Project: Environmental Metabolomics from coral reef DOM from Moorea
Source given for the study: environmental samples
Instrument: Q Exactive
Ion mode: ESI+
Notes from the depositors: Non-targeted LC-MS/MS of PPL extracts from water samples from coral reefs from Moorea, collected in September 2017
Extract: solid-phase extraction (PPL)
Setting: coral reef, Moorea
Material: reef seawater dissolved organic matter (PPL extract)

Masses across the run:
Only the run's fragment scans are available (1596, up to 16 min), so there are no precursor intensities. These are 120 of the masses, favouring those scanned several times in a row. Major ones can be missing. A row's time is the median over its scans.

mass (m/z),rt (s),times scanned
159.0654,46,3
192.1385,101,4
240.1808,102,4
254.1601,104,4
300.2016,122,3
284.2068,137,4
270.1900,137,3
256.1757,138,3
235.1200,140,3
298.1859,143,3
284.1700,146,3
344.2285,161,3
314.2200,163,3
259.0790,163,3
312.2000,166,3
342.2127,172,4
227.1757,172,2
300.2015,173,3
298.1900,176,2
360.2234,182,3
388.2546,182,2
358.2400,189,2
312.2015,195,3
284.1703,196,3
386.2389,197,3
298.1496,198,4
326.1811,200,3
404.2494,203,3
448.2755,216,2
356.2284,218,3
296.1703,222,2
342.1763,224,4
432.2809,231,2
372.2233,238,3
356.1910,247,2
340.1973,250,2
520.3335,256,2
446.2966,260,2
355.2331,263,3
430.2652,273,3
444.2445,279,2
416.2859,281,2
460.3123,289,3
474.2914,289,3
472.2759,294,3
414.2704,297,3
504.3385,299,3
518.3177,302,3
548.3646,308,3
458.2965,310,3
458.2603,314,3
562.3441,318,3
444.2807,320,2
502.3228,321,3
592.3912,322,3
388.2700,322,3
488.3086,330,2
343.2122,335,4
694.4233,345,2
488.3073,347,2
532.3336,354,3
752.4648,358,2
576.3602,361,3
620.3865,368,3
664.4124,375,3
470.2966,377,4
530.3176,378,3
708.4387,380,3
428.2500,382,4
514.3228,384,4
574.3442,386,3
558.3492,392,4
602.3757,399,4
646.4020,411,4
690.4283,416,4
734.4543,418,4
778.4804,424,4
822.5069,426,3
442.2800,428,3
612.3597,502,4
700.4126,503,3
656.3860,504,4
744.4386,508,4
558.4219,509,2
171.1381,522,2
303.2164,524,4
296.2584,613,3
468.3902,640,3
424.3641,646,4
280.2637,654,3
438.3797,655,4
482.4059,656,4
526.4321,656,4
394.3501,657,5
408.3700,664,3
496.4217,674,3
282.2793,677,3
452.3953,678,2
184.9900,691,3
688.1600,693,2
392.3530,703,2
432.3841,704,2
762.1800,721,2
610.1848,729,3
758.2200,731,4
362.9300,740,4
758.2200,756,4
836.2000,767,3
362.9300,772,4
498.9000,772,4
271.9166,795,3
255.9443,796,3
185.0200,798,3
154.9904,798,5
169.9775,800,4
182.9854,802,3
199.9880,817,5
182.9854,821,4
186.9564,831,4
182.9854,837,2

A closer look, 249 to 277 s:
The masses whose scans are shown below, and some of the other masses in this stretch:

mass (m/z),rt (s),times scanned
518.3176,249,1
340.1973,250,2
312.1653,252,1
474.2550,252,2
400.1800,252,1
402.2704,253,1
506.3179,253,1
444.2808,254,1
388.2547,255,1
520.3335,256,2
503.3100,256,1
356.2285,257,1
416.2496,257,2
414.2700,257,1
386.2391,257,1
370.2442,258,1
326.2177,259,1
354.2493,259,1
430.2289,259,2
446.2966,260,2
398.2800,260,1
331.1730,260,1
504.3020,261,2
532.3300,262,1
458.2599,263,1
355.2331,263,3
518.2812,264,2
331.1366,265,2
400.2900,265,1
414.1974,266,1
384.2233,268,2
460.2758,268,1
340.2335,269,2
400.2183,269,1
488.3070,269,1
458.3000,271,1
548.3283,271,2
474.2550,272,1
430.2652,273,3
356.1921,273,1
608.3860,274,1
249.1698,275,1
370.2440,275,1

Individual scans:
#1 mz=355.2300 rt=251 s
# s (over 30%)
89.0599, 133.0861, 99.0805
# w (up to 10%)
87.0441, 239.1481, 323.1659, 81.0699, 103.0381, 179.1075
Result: Low-mass fragments fit 99.0805 C6H11O+, 89.0599 C4H9O2+, 87.0441 C4H7O2+. Commonly read as 89.0599 (polyethylene glycol unit), though other structures fit.

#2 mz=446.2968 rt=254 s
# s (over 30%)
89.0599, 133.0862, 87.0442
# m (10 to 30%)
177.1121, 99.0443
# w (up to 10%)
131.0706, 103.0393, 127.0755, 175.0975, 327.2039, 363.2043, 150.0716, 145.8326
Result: Ion C19H44NO10+, likely [M+NH4]+ of C19H40O10; structure open. Class: Organooxygen compounds.
Peak formulas, by exact mass:
- 175.0975 C8H15O4+
- 131.0706 C6H11O3+
- 127.0755 C7H11O2+
- 103.0393 C4H7O3+
- 99.0443 C5H7O2+
- 89.0599 C4H9O2+
- 87.0442 C4H7O2+
Candidates for C19H40O10 [M+NH4]+, with the chance of each:
- 0.27 CC(O)COCCOCCOCCOCCOCCOCCOCCOCCO
- 0.09 CC(CO)OCCOCCOCCOCCOCCOCCOCCOCCO (in silico)
- 0.07 nonaethylene glycol monomethyl ether, COCCOCCOCCOCCOCCOCCOCCOCCOCCO
- 0.04 OCCCOCCOCCOCCOCCOCCOCCOCCOCCO (in silico)
- 0.53 other

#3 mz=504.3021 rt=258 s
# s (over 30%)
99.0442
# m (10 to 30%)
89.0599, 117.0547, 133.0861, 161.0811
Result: Ion C21H46NO12+, likely [M+NH4]+ of C21H42O12; structure open. Class: Carboxylic acids and derivatives.
Peak formulas, by exact mass:
- 161.0811 C7H13O4+
- 117.0547 C5H9O3+
- 99.0442 C5H7O2+
- 89.0599 C4H9O2+
Candidates for C21H42O12 [M+NH4]+, with the chance of each:
- 0.26 O=C(O)CCOCCOCCOCCOCCOCCOCCOCCOCCOCCO
- 0.07 O=C(CCOCCOCCOCCOCCOCCOCCOCCOCCO)OCCO (in silico)
- 0.67 other

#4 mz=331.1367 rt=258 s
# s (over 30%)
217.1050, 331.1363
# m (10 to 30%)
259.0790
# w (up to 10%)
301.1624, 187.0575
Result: Best ion formula, uncertain: C13H24NaO8+.
Peak formulas, by exact mass:
- 331.1363 C13H24NaO8+ precursor
- 259.0790 C9H16NaO7+ (C4H8O lost)
- 217.1050 C8H18NaO5+ (C5H6O3 lost)
- 187.0575 C6H12NaO5+ (C7H12O3 lost)

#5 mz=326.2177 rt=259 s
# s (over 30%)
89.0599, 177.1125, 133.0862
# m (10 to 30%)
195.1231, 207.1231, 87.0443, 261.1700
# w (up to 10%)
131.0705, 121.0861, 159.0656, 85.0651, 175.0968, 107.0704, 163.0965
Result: Ion C14H32NO7+, likely [M+NH4]+ of C14H28O7; structure open.
Peak formulas, by exact mass:
- 261.1700 C13H25O5+
- 207.1231 C9H19O5+ (C5H13NO2 lost)
- 195.1231 C8H19O5+ (C6H13NO2 lost)
- 175.0968 C8H15O4+
- 159.0656 C7H11O4+
- 131.0705 C6H11O3+
- 121.0861 C5H13O3+
- 89.0599 C4H9O2+
- 87.0443 C4H7O2+
- 85.0651 C5H9O+

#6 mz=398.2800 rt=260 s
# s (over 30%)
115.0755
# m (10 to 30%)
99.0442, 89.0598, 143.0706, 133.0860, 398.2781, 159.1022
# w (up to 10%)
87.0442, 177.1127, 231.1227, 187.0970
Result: Low-mass fragments fit 159.1022 C8H15O3+, 143.0706 C7H11O3+, 115.0755 C6H11O2+, 99.0442 C5H7O2+, 89.0598 C4H9O2+, 87.0442 C4H7O2+. Commonly read as 89.0598 (polyethylene glycol unit), though other structures fit.

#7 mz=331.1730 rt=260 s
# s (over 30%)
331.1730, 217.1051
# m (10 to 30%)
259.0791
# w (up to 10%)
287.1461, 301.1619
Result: Elutes with scan 5, and together they fit one molecule, C14H28O7, as [M+NH4]+ there and [M+Na]+ here. The ion is then C14H28NaO7+.
Peak formulas, by exact mass:
- 331.1730 C14H28NaO7+ precursor
- 301.1619 C13H26NaO6+ (CH2O lost)
- 287.1461 C12H24NaO6+ (C2H4O lost)
- 259.0791 C9H16NaO7+ (C5H12 lost)
- 217.1051 C8H18NaO5+ (C6H10O2 lost)

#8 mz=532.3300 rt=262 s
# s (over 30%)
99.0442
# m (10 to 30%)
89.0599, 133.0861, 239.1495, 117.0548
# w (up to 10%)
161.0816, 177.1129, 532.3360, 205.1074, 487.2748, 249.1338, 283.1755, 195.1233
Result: Ranked ion formulas (unconfirmed): C27H50NO7S+ 0.32. Low-mass fragments fit 117.0548 C5H9O3+, 99.0442 C5H7O2+, 89.0599 C4H9O2+. Commonly read as 89.0599 (polyethylene glycol unit), though other structures fit.

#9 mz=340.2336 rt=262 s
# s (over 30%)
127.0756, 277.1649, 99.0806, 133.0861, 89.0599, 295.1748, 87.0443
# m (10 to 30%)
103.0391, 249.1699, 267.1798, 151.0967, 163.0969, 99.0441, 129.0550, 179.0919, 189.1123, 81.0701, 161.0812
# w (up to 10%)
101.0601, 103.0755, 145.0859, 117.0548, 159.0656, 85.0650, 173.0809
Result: Best ion formula, uncertain: C15H34NO7+.
Peak formulas, by exact mass:
- 295.1748 C13H27O7+ (C2H7N lost)
- 277.1649 C13H25O6+
- 267.1798 C12H27O6+ (C3H7NO lost)
- 249.1699 C12H25O5+ (C3H9NO2 lost)
- 179.0919 C7H15O5+ (C8H19NO2 lost)
- 163.0969 C7H15O4+ (C8H19NO3 lost)
- 161.0812 C7H13O4+
- 151.0967 C6H15O4+ (C9H19NO3 lost)
- 145.0859 C7H13O3+
- 129.0550 C6H9O3+
- 127.0756 C7H11O2+
- 117.0548 C5H9O3+
- 103.0755 C5H11O2+
- 103.0391 C4H7O3+
- 101.0601 C5H9O2+
- 99.0806 C6H11O+
- 99.0441 C5H7O2+
- 89.0599 C4H9O2+
- 87.0443 C4H7O2+
- 81.0701 C6H9+

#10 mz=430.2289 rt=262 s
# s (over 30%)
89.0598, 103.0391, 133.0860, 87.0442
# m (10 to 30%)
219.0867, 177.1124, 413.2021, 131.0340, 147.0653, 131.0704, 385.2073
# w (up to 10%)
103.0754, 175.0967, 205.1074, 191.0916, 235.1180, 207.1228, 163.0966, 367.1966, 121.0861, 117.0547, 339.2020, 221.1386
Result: Ion C17H36NO11+, likely [M+NH4]+ of C17H32O11; structure open. Class: Carboxylic acids and derivatives.
Peak formulas, by exact mass:
- 413.2021 C17H33O11+ (NH3 lost)
- 385.2073 C16H33O10+ (CH3NO lost)
- 367.1966 C16H31O9+ (CH5NO2 lost)
- 235.1180 C10H19O6+ (C7H17NO5 lost)
- 219.0867 C9H15O6+
- 207.1228 C9H19O5+
- 205.1074 C9H17O5+
- 191.0916 C8H15O5+
- 175.0967 C8H15O4+
- 163.0966 C7H15O4+
- 147.0653 C6H11O4+
- 131.0704 C6H11O3+
- 131.0340 C5H7O4+
- 121.0861 C5H13O3+
- 103.0754 C5H11O2+
- 103.0391 C4H7O3+
- 89.0598 C4H9O2+
- 87.0442 C4H7O2+

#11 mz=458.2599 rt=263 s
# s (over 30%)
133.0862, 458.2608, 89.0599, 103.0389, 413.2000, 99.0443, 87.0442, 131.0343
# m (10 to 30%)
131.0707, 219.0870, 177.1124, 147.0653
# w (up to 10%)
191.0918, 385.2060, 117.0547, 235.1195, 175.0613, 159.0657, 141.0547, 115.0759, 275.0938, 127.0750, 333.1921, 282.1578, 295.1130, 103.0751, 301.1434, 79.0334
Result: Best ion formula, uncertain: C19H40NO11+.
Peak formulas, by exact mass:
- 458.2608 C19H40NO11+ precursor
- 385.2060 C16H33O10+ (C3H7NO lost)
- 333.1921 C16H29O7+
- 219.0870 C9H15O6+
- 191.0918 C8H15O5+
- 159.0657 C7H11O4+
- 147.0653 C6H11O4+
- 141.0547 C7H9O3+
- 131.0707 C6H11O3+
- 131.0343 C5H7O4+
- 127.0750 C7H11O2+
- 117.0547 C5H9O3+
- 115.0759 C6H11O2+
- 103.0751 C5H11O2+
- 103.0389 C4H7O3+
- 99.0443 C5H7O2+
- 89.0599 C4H9O2+
- 87.0442 C4H7O2+

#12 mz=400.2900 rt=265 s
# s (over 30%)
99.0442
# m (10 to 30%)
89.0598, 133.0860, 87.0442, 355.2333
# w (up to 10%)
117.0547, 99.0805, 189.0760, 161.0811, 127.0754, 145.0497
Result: Ion C18H42NO8+, likely [M+NH4]+ of C18H38O8; structure open. Class: Organooxygen compounds.
Peak formulas, by exact mass:
- 355.2333 C16H35O8+ (C2H7N lost)
- 189.0760 C8H13O5+
- 161.0811 C7H13O4+
- 117.0547 C5H9O3+
- 99.0805 C6H11O+
- 99.0442 C5H7O2+
- 89.0598 C4H9O2+
- 87.0442 C4H7O2+

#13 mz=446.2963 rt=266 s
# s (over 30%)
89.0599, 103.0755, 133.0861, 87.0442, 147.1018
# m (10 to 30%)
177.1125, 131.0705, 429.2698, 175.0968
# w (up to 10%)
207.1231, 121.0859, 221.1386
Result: [M+NH4]+ of C19H40O10; best candidate, uncertain: nonaethylene glycol monomethyl ether, COCCOCCOCCOCCOCCOCCOCCOCCOCCO. Class: Organooxygen compounds.
Peak formulas, by exact mass:
- 429.2698 C19H41O10+ (NH3 lost)
- 175.0968 C8H15O4+
- 147.1018 C7H15O3+
- 131.0705 C6H11O3+
- 103.0755 C5H11O2+
- 89.0599 C4H9O2+
- 87.0442 C4H7O2+
Candidates for C19H40O10 [M+NH4]+, with the chance of each:
- 0.52 nonaethylene glycol monomethyl ether, COCCOCCOCCOCCOCCOCCOCCOCCOCCO
- 0.48 other

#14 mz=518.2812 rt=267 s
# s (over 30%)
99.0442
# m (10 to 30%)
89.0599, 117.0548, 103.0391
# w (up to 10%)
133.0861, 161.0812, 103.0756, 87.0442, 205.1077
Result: Ion C21H44NO13+, likely [M+NH4]+ of C21H40O13; structure open. Class: Carboxylic acids and derivatives.
Peak formulas, by exact mass:
- 161.0812 C7H13O4+
- 117.0548 C5H9O3+
- 103.0756 C5H11O2+
- 103.0391 C4H7O3+
- 99.0442 C5H7O2+
- 89.0599 C4H9O2+
- 87.0442 C4H7O2+

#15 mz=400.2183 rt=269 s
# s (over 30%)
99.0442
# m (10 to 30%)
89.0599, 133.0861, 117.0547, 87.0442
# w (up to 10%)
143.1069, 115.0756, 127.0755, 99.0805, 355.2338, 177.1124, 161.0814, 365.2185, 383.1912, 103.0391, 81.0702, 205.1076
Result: Ion C16H34NO10+, likely [M+NH4]+ of C16H30O10; structure open.
Peak formulas, by exact mass:
- 161.0814 C7H13O4+
- 143.1069 C8H15O2+
- 127.0755 C7H11O2+
- 117.0547 C5H9O3+
- 115.0756 C6H11O2+
- 99.0805 C6H11O+
- 99.0442 C5H7O2+
- 89.0599 C4H9O2+
- 87.0442 C4H7O2+
Candidates for C16H30O10 [M+NH4]+, with the chance of each:
- 0.14 O=C(O)CCOCCOCCOCCOCCOCCOCCC(=O)O
- 0.86 other

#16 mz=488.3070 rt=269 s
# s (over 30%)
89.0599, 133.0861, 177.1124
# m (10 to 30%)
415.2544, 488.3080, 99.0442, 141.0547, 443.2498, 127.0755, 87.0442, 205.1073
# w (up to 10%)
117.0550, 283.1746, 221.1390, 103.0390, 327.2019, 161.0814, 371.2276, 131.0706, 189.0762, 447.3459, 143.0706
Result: Ion C21H46NO11+, likely [M+NH4]+ of C21H42O11; structure open. This scan alone may not settle the call.
Peak formulas, by exact mass:
- 488.3080 C21H46NO11+ precursor
- 443.2498 C19H39O11+ (C2H7N lost)
- 415.2544 C18H39O10+ (C3H7NO lost)
- 371.2276 C16H35O9+ (C5H11NO2 lost)
- 327.2019 C14H31O8+ (C7H15NO3 lost)
- 283.1746 C12H27O7+
- 221.1390 C10H21O5+
- 205.1073 C9H17O5+
- 161.0814 C7H13O4+
- 141.0547 C7H9O3+
- 127.0755 C7H11O2+
- 117.0550 C5H9O3+
- 103.0390 C4H7O3+
- 99.0442 C5H7O2+
- 89.0599 C4H9O2+
- 87.0442 C4H7O2+
Candidates for C21H42O11 [M+NH4]+, with the chance of each:
- 0.10 OCCOCCOCCOCCOCCOCCOCCOCCOCCOCC1CO1
- 0.07 CCOC(=O)CCOCCOCCOCCOCCOCCOCCOCCOCCO
- 0.83 other

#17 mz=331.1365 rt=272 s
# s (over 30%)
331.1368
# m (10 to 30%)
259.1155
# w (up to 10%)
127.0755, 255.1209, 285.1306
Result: Best ion formula, uncertain: C13H24NaO8+.
Peak formulas, by exact mass:
- 331.1368 C13H24NaO8+ precursor
- 285.1306 C12H22NaO6+ (CH2O2 lost)
- 259.1155 C10H20NaO6+ (C3H4O2 lost)
- 255.1209 C11H20NaO5+ (C2H4O3 lost)
- 127.0755 C7H11O2+
Candidates for C13H24O8 [M+Na]+, with the chance of each:
- 0.18 COC(=O)CCOCCOCCOCCOCCC(=O)O
- 0.82 other

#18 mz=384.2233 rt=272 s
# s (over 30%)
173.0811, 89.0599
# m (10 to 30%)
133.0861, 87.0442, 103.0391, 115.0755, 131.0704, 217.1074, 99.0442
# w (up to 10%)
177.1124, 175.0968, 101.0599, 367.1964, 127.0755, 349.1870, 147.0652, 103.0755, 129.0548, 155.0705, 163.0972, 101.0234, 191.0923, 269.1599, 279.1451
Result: Ion C16H34NO9+, likely [M+NH4]+ of C16H30O9; structure open.
Peak formulas, by exact mass:
- 367.1964 C16H31O9+ (NH3 lost)
- 349.1870 C16H29O8+ (H2O + NH3 lost)
- 175.0968 C8H15O4+
- 173.0811 C8H13O4+
- 163.0972 C7H15O4+
- 155.0705 C8H11O3+
- 147.0652 C6H11O4+
- 131.0704 C6H11O3+
- 129.0548 C6H9O3+
- 127.0755 C7H11O2+
- 115.0755 C6H11O2+
- 103.0755 C5H11O2+
- 103.0391 C4H7O3+
- 101.0599 C5H9O2+
- 99.0442 C5H7O2+
- 89.0599 C4H9O2+
- 87.0442 C4H7O2+

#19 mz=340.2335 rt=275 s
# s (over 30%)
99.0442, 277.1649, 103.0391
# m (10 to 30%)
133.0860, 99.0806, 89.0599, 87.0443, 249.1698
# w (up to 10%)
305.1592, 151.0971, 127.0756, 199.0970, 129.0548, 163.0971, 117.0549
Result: Best ion formula, uncertain: C15H34NO7+.
Peak formulas, by exact mass:
- 277.1649 C13H25O6+
- 249.1698 C12H25O5+ (C3H9NO2 lost)
- 163.0971 C7H15O4+ (C8H19NO3 lost)
- 151.0971 C6H15O4+ (C9H19NO3 lost)
- 129.0548 C6H9O3+
- 127.0756 C7H11O2+
- 103.0391 C4H7O3+
- 99.0806 C6H11O+
- 99.0442 C5H7O2+
- 89.0599 C4H9O2+
- 87.0443 C4H7O2+
Candidates for C15H30O7 [M+NH4]+, with the chance of each:
- 0.20 CC(C)(C)OC(=O)CCOCCOCCOCCOCCO
- 0.80 other

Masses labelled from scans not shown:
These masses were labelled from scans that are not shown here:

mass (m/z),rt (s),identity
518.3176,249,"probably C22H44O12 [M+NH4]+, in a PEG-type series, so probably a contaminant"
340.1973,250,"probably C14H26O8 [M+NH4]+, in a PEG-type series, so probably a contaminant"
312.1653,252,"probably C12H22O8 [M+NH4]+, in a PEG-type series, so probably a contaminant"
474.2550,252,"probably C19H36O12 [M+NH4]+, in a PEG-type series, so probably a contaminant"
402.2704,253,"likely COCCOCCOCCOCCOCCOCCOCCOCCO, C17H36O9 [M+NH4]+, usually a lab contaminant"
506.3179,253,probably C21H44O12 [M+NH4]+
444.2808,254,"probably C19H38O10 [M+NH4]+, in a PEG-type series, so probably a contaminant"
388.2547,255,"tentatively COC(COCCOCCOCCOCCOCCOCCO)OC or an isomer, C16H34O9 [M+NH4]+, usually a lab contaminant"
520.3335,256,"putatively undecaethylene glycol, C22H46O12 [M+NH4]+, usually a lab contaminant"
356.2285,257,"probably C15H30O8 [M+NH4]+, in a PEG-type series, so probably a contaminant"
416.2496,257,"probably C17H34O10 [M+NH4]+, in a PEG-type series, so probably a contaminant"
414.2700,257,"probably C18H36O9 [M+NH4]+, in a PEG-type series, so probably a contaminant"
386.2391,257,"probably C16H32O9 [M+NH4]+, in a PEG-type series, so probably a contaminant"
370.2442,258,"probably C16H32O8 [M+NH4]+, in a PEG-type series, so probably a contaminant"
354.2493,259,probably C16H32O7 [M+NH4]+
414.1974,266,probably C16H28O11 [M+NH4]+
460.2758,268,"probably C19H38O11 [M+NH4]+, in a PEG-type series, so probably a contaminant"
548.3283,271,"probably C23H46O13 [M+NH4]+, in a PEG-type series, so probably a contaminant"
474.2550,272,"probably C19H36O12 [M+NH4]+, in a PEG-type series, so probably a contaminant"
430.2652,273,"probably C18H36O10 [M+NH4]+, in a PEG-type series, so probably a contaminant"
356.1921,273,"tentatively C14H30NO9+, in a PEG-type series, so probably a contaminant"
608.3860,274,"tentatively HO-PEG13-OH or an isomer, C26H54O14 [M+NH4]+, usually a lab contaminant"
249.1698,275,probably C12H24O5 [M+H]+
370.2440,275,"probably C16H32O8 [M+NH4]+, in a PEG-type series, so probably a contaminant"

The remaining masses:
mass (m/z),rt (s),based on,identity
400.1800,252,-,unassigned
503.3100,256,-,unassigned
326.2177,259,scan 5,"probably C14H28O7 [M+NH4]+, in a PEG-type series, so probably a contaminant"
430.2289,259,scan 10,"probably C17H32O11 [M+NH4]+, in a PEG-type series, so probably a contaminant"
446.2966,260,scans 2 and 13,"tentatively nonaethylene glycol monomethyl ether, C19H40O10 [M+NH4]+, usually a lab contaminant"
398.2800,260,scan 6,unassigned
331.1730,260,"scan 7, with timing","probably [M+Na]+ of the molecule that gives 326.2177 (C14H28O7), in a PEG-type series, so probably a contaminant"
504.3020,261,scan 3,"probably C21H42O12 [M+NH4]+, in a PEG-type series, so probably a contaminant"
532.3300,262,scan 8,unassigned
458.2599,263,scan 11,tentatively C19H40NO11+
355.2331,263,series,"probably a PEG-type polymer or detergent, one of a series with steps of C2H4O"
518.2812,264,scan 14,"probably C21H40O13 [M+NH4]+, in a PEG-type series, so probably a contaminant"
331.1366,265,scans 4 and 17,tentatively C13H24NaO8+
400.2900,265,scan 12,probably C18H38O8 [M+NH4]+
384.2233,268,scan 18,"probably C16H30O9 [M+NH4]+, in a PEG-type series, so probably a contaminant"
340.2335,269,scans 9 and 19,tentatively C15H34NO7+
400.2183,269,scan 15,"probably C16H30O10 [M+NH4]+, in a PEG-type series, so probably a contaminant"
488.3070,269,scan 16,"probably C21H42O11 [M+NH4]+, in a PEG-type series, so probably a contaminant"
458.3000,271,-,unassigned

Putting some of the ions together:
- At 259 s, 2 masses probably come from one molecule, C14H28O7, in a PEG-type series, so probably a contaminant: 326.2177 [M+NH4]+ and 331.1730 [M+Na]+.